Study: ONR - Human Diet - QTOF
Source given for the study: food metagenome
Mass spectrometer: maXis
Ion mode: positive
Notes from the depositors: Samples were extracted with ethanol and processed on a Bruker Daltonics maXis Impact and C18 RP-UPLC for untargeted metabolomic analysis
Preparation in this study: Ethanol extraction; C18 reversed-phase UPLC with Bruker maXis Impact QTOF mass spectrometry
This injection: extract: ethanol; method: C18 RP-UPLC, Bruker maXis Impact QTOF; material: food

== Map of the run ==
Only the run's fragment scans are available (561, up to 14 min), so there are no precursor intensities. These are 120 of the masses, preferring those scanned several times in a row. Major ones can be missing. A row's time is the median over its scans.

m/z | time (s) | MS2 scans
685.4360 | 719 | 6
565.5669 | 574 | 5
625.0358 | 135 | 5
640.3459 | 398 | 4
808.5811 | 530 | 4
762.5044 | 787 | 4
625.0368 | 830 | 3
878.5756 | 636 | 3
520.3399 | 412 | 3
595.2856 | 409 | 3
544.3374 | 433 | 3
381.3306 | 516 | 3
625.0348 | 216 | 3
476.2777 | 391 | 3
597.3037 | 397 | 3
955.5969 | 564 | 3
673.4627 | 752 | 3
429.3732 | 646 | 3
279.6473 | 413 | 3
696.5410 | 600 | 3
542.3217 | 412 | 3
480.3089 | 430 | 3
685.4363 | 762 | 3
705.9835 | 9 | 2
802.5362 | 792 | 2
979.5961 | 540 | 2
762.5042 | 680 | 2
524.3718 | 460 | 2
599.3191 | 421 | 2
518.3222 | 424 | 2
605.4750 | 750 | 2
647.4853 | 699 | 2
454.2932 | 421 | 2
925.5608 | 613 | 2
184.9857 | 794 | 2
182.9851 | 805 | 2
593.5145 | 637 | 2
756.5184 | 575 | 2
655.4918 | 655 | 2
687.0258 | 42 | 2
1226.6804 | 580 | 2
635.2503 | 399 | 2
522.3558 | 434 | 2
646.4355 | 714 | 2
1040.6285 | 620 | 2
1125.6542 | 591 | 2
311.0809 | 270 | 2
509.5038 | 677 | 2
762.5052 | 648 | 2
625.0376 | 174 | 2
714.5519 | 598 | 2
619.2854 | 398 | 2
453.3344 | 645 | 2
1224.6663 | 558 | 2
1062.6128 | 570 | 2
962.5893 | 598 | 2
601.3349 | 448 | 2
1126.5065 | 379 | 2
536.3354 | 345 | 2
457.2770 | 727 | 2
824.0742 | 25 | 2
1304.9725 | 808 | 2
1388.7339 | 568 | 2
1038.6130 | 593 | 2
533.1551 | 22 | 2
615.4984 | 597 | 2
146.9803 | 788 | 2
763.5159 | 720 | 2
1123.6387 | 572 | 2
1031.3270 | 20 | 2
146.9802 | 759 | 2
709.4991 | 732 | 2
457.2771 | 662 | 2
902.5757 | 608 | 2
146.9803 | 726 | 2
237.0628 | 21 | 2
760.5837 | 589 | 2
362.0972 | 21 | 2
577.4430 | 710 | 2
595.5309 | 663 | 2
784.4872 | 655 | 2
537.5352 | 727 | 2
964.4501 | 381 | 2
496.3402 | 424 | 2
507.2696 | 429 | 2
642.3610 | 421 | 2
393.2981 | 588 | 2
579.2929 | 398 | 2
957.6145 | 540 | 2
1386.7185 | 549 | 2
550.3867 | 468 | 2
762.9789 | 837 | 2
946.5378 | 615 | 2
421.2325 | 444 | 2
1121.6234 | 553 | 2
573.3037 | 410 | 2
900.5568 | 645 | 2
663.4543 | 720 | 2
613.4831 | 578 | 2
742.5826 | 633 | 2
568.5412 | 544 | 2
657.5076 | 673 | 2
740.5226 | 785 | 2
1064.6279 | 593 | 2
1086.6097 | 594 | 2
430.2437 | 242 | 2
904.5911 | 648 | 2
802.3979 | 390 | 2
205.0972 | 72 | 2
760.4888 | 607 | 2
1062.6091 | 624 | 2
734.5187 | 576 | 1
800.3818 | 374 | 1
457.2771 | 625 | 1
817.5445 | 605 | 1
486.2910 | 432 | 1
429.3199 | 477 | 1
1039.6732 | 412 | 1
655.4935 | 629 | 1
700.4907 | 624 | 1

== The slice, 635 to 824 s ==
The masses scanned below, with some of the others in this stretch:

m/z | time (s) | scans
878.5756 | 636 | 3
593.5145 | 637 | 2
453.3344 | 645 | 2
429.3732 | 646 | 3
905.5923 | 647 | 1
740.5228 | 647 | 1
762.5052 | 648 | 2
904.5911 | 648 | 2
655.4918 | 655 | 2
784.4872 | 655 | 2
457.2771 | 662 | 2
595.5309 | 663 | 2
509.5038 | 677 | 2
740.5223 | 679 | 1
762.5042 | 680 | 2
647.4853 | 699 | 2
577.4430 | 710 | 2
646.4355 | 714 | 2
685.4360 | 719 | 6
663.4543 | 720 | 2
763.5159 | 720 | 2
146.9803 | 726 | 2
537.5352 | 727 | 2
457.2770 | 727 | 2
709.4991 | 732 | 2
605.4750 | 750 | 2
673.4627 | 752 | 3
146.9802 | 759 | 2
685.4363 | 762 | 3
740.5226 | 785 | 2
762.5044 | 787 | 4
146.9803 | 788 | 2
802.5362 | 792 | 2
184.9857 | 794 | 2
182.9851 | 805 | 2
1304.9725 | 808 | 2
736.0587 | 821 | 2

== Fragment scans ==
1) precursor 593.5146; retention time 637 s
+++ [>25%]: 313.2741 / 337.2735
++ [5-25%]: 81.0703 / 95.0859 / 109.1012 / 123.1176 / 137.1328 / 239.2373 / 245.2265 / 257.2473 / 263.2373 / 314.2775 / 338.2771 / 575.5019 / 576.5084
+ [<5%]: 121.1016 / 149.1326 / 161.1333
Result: C37H69O5+; most likely C37H68O5 as [M+H]+. No structure assigned. Confidence 1.00. Class: Glycerolipids.
Assigned peaks:
81.0703 C6H9+
95.0859 C7H11+
109.1012 C8H13+
121.1016 C9H13+
123.1176 C9H15+
137.1328 C10H17+
149.1326 C11H17+
161.1333 C12H17+
239.2373 C16H31O+
245.2265 C18H29+
257.2473 C16H33O2+
263.2373 C18H31O+
313.2741 C19H37O3+
337.2735 C21H37O3+

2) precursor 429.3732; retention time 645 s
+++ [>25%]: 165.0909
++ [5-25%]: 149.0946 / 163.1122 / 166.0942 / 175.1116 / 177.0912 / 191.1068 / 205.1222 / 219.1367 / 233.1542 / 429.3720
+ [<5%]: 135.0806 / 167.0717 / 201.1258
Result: Composition C29H49O2+; not identified further. Confidence 0.98. Class: Prenol lipids.
Assigned peaks:
135.0806 C9H11O+
163.1122 C11H15O+
165.0909 C10H13O2+
175.1116 C12H15O+
177.0912 C11H13O2+
191.1068 C12H15O2+
205.1222 C13H17O2+
233.1542 C15H21O2+
429.3720 C29H49O2+ (precursor)

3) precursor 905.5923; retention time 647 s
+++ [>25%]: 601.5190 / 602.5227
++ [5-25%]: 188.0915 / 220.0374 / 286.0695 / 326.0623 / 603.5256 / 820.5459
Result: C47H87NO13P+; most likely C47H86NO13P as [M+H]+. No structure assigned. What was isolated is the M+1 isotope of that ion. Confidence 0.84.

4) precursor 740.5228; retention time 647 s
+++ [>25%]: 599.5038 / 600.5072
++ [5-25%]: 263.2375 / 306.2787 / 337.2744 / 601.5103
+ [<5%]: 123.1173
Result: [M+H]+ of PE 36:4, C41H74NO8P (rule-based lipid annotation).
Assigned peaks:
123.1173 C9H15+
263.2375 C18H31O+
306.2787 C20H36NO+
337.2744 C21H37O3+
599.5038 C39H67O4+

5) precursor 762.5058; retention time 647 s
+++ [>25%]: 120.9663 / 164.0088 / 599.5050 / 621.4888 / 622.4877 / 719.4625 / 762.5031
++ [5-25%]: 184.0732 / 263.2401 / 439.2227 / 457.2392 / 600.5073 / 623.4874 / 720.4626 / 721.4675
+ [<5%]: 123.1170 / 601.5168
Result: Comes out with scan 4, and together they fit one molecule, C41H74NO8P, as [M+H]+ there and [M+Na]+ here. The ion is then C41H74NNaO8P+.
Assigned peaks:
123.1170 C9H15+
164.0088 C2H8NNaO4P+
439.2227 C21H37NaO6P+
599.5050 C39H67O4+
601.5168 C37H70NaO4+
719.4625 C39H69NaO8P+ loss of C2H5N
762.5031 C41H74NNaO8P+ (precursor)

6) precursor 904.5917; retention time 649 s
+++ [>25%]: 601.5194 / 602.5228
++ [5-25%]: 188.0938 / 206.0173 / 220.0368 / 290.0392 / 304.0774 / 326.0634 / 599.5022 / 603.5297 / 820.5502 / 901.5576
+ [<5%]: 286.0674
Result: C47H87NO13P+; most likely C47H86NO13P as [M+H]+. No structure assigned. Confidence 0.94. Class: Glycerophospholipids.
Possible structures for C47H86NO13P [M+H]+ (probability):
CCCCCC=CCC=CCCCCCCCC(=O)OC(COC(=O)CCCCCCCC=CCCCCCCCC)COP(=O)(O)OCCNCC1(O)OCC(O)C(O)C1O (in silico): 0.10
something else: 0.90
Assigned peaks:
220.0368 C7H11NO5P+
326.0634 C10H17NO9P+
599.5022 C39H67O4+
601.5194 C39H69O4+
820.5502 C46H79NO9P+

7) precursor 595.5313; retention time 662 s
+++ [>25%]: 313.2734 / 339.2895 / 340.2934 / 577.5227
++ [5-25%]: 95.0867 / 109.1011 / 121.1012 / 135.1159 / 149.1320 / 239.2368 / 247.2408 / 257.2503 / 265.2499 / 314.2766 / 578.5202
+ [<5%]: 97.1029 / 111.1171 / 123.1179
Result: Tentative composition C37H71O5+.
Assigned peaks:
109.1011 C8H13+
111.1171 C8H15+
121.1012 C9H13+
123.1179 C9H15+
149.1320 C11H17+
239.2368 C16H31O+
313.2734 C19H37O3+
339.2895 C21H39O3+

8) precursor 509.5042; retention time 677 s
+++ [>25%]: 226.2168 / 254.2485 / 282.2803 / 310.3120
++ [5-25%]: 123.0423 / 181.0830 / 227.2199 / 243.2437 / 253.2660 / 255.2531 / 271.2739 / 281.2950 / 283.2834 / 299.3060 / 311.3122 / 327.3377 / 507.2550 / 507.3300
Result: C32H65N2O2+; most likely C32H64N2O2 as [M+H]+. No structure assigned. Confidence 0.93.
Possible structures for C32H64N2O2 [M+H]+ (probability):
N-[2-(tetradecanoylamino)ethyl]hexadecanamide, CCCCCCCCCCCCCCCC(=O)NCCNC(=O)CCCCCCCCCCCCC: 0.50
something else: 0.50
Assigned peaks:
226.2168 C14H28NO+
243.2437 C14H31N2O+
254.2485 C16H32NO+
271.2739 C16H35N2O+
281.2950 C18H37N2+
282.2803 C18H36NO+
299.3060 C18H39N2O+
310.3120 C20H40NO+
327.3377 C20H43N2O+

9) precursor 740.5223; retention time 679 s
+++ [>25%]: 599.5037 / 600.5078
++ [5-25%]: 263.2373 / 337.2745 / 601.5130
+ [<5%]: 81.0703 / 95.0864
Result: Level 3: PE 36:4 | C41H74NO8P | [M+H]+. Sum composition; the individual chains are not resolved.
Assigned peaks:
81.0703 C6H9+
95.0864 C7H11+
263.2373 C18H31O+
337.2745 C21H37O3+
599.5037 C39H67O4+

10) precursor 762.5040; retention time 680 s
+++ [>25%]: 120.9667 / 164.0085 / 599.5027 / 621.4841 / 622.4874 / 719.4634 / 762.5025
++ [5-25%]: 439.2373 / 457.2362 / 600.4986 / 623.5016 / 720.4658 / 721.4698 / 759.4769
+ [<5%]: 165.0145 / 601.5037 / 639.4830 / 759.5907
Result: Elutes with scan 9, and together they fit one molecule, C41H74NO8P, as [M+H]+ there and [M+Na]+ here. So this ion is probably C41H74NNaO8P+.
Assigned peaks:
164.0085 C2H8NNaO4P+
457.2362 C23H38O7P+
621.4841 C39H66NaO4+
719.4634 C39H69NaO8P+ loss of C2H5N
762.5025 C41H74NNaO8P+ (precursor)

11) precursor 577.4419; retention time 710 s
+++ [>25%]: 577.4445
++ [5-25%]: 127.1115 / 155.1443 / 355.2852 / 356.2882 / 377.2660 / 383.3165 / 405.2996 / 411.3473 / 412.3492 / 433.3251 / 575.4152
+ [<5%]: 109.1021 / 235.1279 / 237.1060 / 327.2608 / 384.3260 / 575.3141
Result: C33H62NaO6+; most likely C33H62O6 as [M+Na]+. No structure assigned. Confidence 0.97.
Assigned peaks:
109.1021 C8H13+
127.1115 C8H15O+
155.1443 C10H19O+
355.2852 C21H39O4+
377.2660 C21H38NaO4+
383.3165 C23H43O4+
405.2996 C23H42NaO4+
411.3473 C25H47O4+
577.4445 C33H62NaO6+ (precursor)

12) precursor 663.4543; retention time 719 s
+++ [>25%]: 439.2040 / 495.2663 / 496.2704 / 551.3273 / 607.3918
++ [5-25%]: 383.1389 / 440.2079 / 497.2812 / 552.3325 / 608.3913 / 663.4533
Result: C42H63O4P, seen as [M+H]+. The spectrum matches Tris(2,4-di-tert-butylphenyl)phosphate, CC(C)(C)c1cc(C(C)(C)C)ccc1OP(=O)(Oc1ccc(C(C)(C)C)cc1C(C)(C)C)Oc1ccc(C(C)(C)C)cc1C(C)(C)C (MSI level 2).
Assigned peaks:
439.2040 C26H32O4P+
495.2663 C30H40O4P+
551.3273 C34H48O4P+
607.3918 C38H56O4P+ loss of C4H8
663.4533 C42H64O4P+ (precursor)

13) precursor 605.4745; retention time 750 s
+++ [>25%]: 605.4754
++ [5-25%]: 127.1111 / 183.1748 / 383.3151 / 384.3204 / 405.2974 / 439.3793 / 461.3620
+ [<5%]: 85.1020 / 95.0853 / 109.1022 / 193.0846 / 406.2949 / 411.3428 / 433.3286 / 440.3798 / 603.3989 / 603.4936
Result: C35H66NaO6+; most likely C35H66O6 as [M+Na]+. No structure assigned. Confidence 0.97.
Assigned peaks:
85.1020 C6H13+
95.0853 C7H11+
109.1022 C8H13+
127.1111 C8H15O+
183.1748 C12H23O+
193.0846 C9H14NaO3+
405.2974 C23H42NaO4+
433.3286 C25H46NaO4+
439.3793 C27H51O4+
461.3620 C27H50NaO4+
605.4754 C35H66NaO6+ (precursor)

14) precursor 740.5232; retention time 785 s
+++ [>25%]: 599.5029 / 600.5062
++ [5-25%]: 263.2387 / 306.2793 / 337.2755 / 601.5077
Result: phosphatidylethanolamine; PE 36:4; C41H74NO8P; [M+H]+. Only the total of carbons and double bonds is known.
Assigned peaks:
306.2793 C20H36NO+
337.2755 C21H37O3+
599.5029 C39H67O4+

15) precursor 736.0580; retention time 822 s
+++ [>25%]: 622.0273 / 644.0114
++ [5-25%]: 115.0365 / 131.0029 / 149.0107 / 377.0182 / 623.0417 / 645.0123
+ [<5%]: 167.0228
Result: Candidate ion formulas, none certain: C33H20N3NaO14P+, score 0.20. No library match.

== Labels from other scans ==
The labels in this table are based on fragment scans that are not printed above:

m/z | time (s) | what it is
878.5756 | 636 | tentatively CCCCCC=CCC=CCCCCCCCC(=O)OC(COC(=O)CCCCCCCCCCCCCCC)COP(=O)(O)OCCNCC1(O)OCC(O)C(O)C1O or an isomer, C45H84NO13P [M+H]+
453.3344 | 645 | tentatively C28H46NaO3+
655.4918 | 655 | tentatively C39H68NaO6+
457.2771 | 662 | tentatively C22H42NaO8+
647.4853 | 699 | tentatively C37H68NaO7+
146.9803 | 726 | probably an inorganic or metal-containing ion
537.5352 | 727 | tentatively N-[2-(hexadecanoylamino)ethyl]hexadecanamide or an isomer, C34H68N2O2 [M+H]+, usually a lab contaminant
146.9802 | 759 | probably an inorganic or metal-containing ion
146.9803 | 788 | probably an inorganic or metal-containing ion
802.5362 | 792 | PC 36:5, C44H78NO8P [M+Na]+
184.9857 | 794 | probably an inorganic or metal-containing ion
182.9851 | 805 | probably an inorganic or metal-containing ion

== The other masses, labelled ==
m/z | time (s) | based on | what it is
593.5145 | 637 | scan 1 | probably C37H68O5 [M+H]+
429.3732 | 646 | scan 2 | C29H49O2+
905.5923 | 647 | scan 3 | perhaps an isotope peak of C47H87NO13P+
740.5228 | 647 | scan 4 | PE 36:4, C41H74NO8P [M+H]+
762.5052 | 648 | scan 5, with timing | probably [M+Na]+ of the molecule that gives 740.5228 (PE 36:4)
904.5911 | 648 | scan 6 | probably C47H86NO13P [M+H]+
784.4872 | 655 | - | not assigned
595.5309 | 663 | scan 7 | tentatively C37H71O5+
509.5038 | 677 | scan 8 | probably C32H64N2O2 [M+H]+
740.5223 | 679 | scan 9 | PE 36:4, C41H74NO8P [M+H]+
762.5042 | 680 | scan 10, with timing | probably [M+Na]+ of the molecule that gives 740.5223 (PE 36:4)
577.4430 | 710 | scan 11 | probably C33H62O6 [M+Na]+
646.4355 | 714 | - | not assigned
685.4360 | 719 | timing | probably [M+Na]+ of the molecule that gives 663.4543 (putatively Tris(2,4-di-tert-butylphenyl)phosphate), usually a lab contaminant
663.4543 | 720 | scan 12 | putatively Tris(2,4-di-tert-butylphenyl)phosphate, C42H63O4P [M+H]+, usually a lab contaminant
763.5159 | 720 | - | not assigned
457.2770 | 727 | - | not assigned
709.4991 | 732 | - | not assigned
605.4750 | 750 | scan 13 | probably C35H66O6 [M+Na]+
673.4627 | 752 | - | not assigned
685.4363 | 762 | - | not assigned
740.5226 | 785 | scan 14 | PE 36:4, C41H74NO8P [M+H]+
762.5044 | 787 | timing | probably [M+Na]+ of the molecule that gives 740.5226 (PE 36:4)
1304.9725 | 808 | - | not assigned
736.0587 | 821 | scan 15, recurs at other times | not assigned (perhaps background, or a peak's tail)

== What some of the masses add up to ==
- At 647 s, 2 masses probably come from one molecule, PE 36:4 (C41H74NO8P): 740.5228 [M+H]+ and 762.5052 [M+Na]+.
- At 679 s, 2 masses probably come from one molecule, PE 36:4 (C41H74NO8P): 740.5223 [M+H]+ and 762.5042 [M+Na]+.
- At 720 s, 2 masses probably come from one molecule, putatively Tris(2,4-di-tert-butylphenyl)phosphate (C42H63O4P), usually a lab contaminant: 663.4543 [M+H]+ and 685.4360 [M+Na]+.
- At 785 s, 2 masses probably come from one molecule, PE 36:4 (C41H74NO8P): 740.5226 [M+H]+ and 762.5044 [M+Na]+.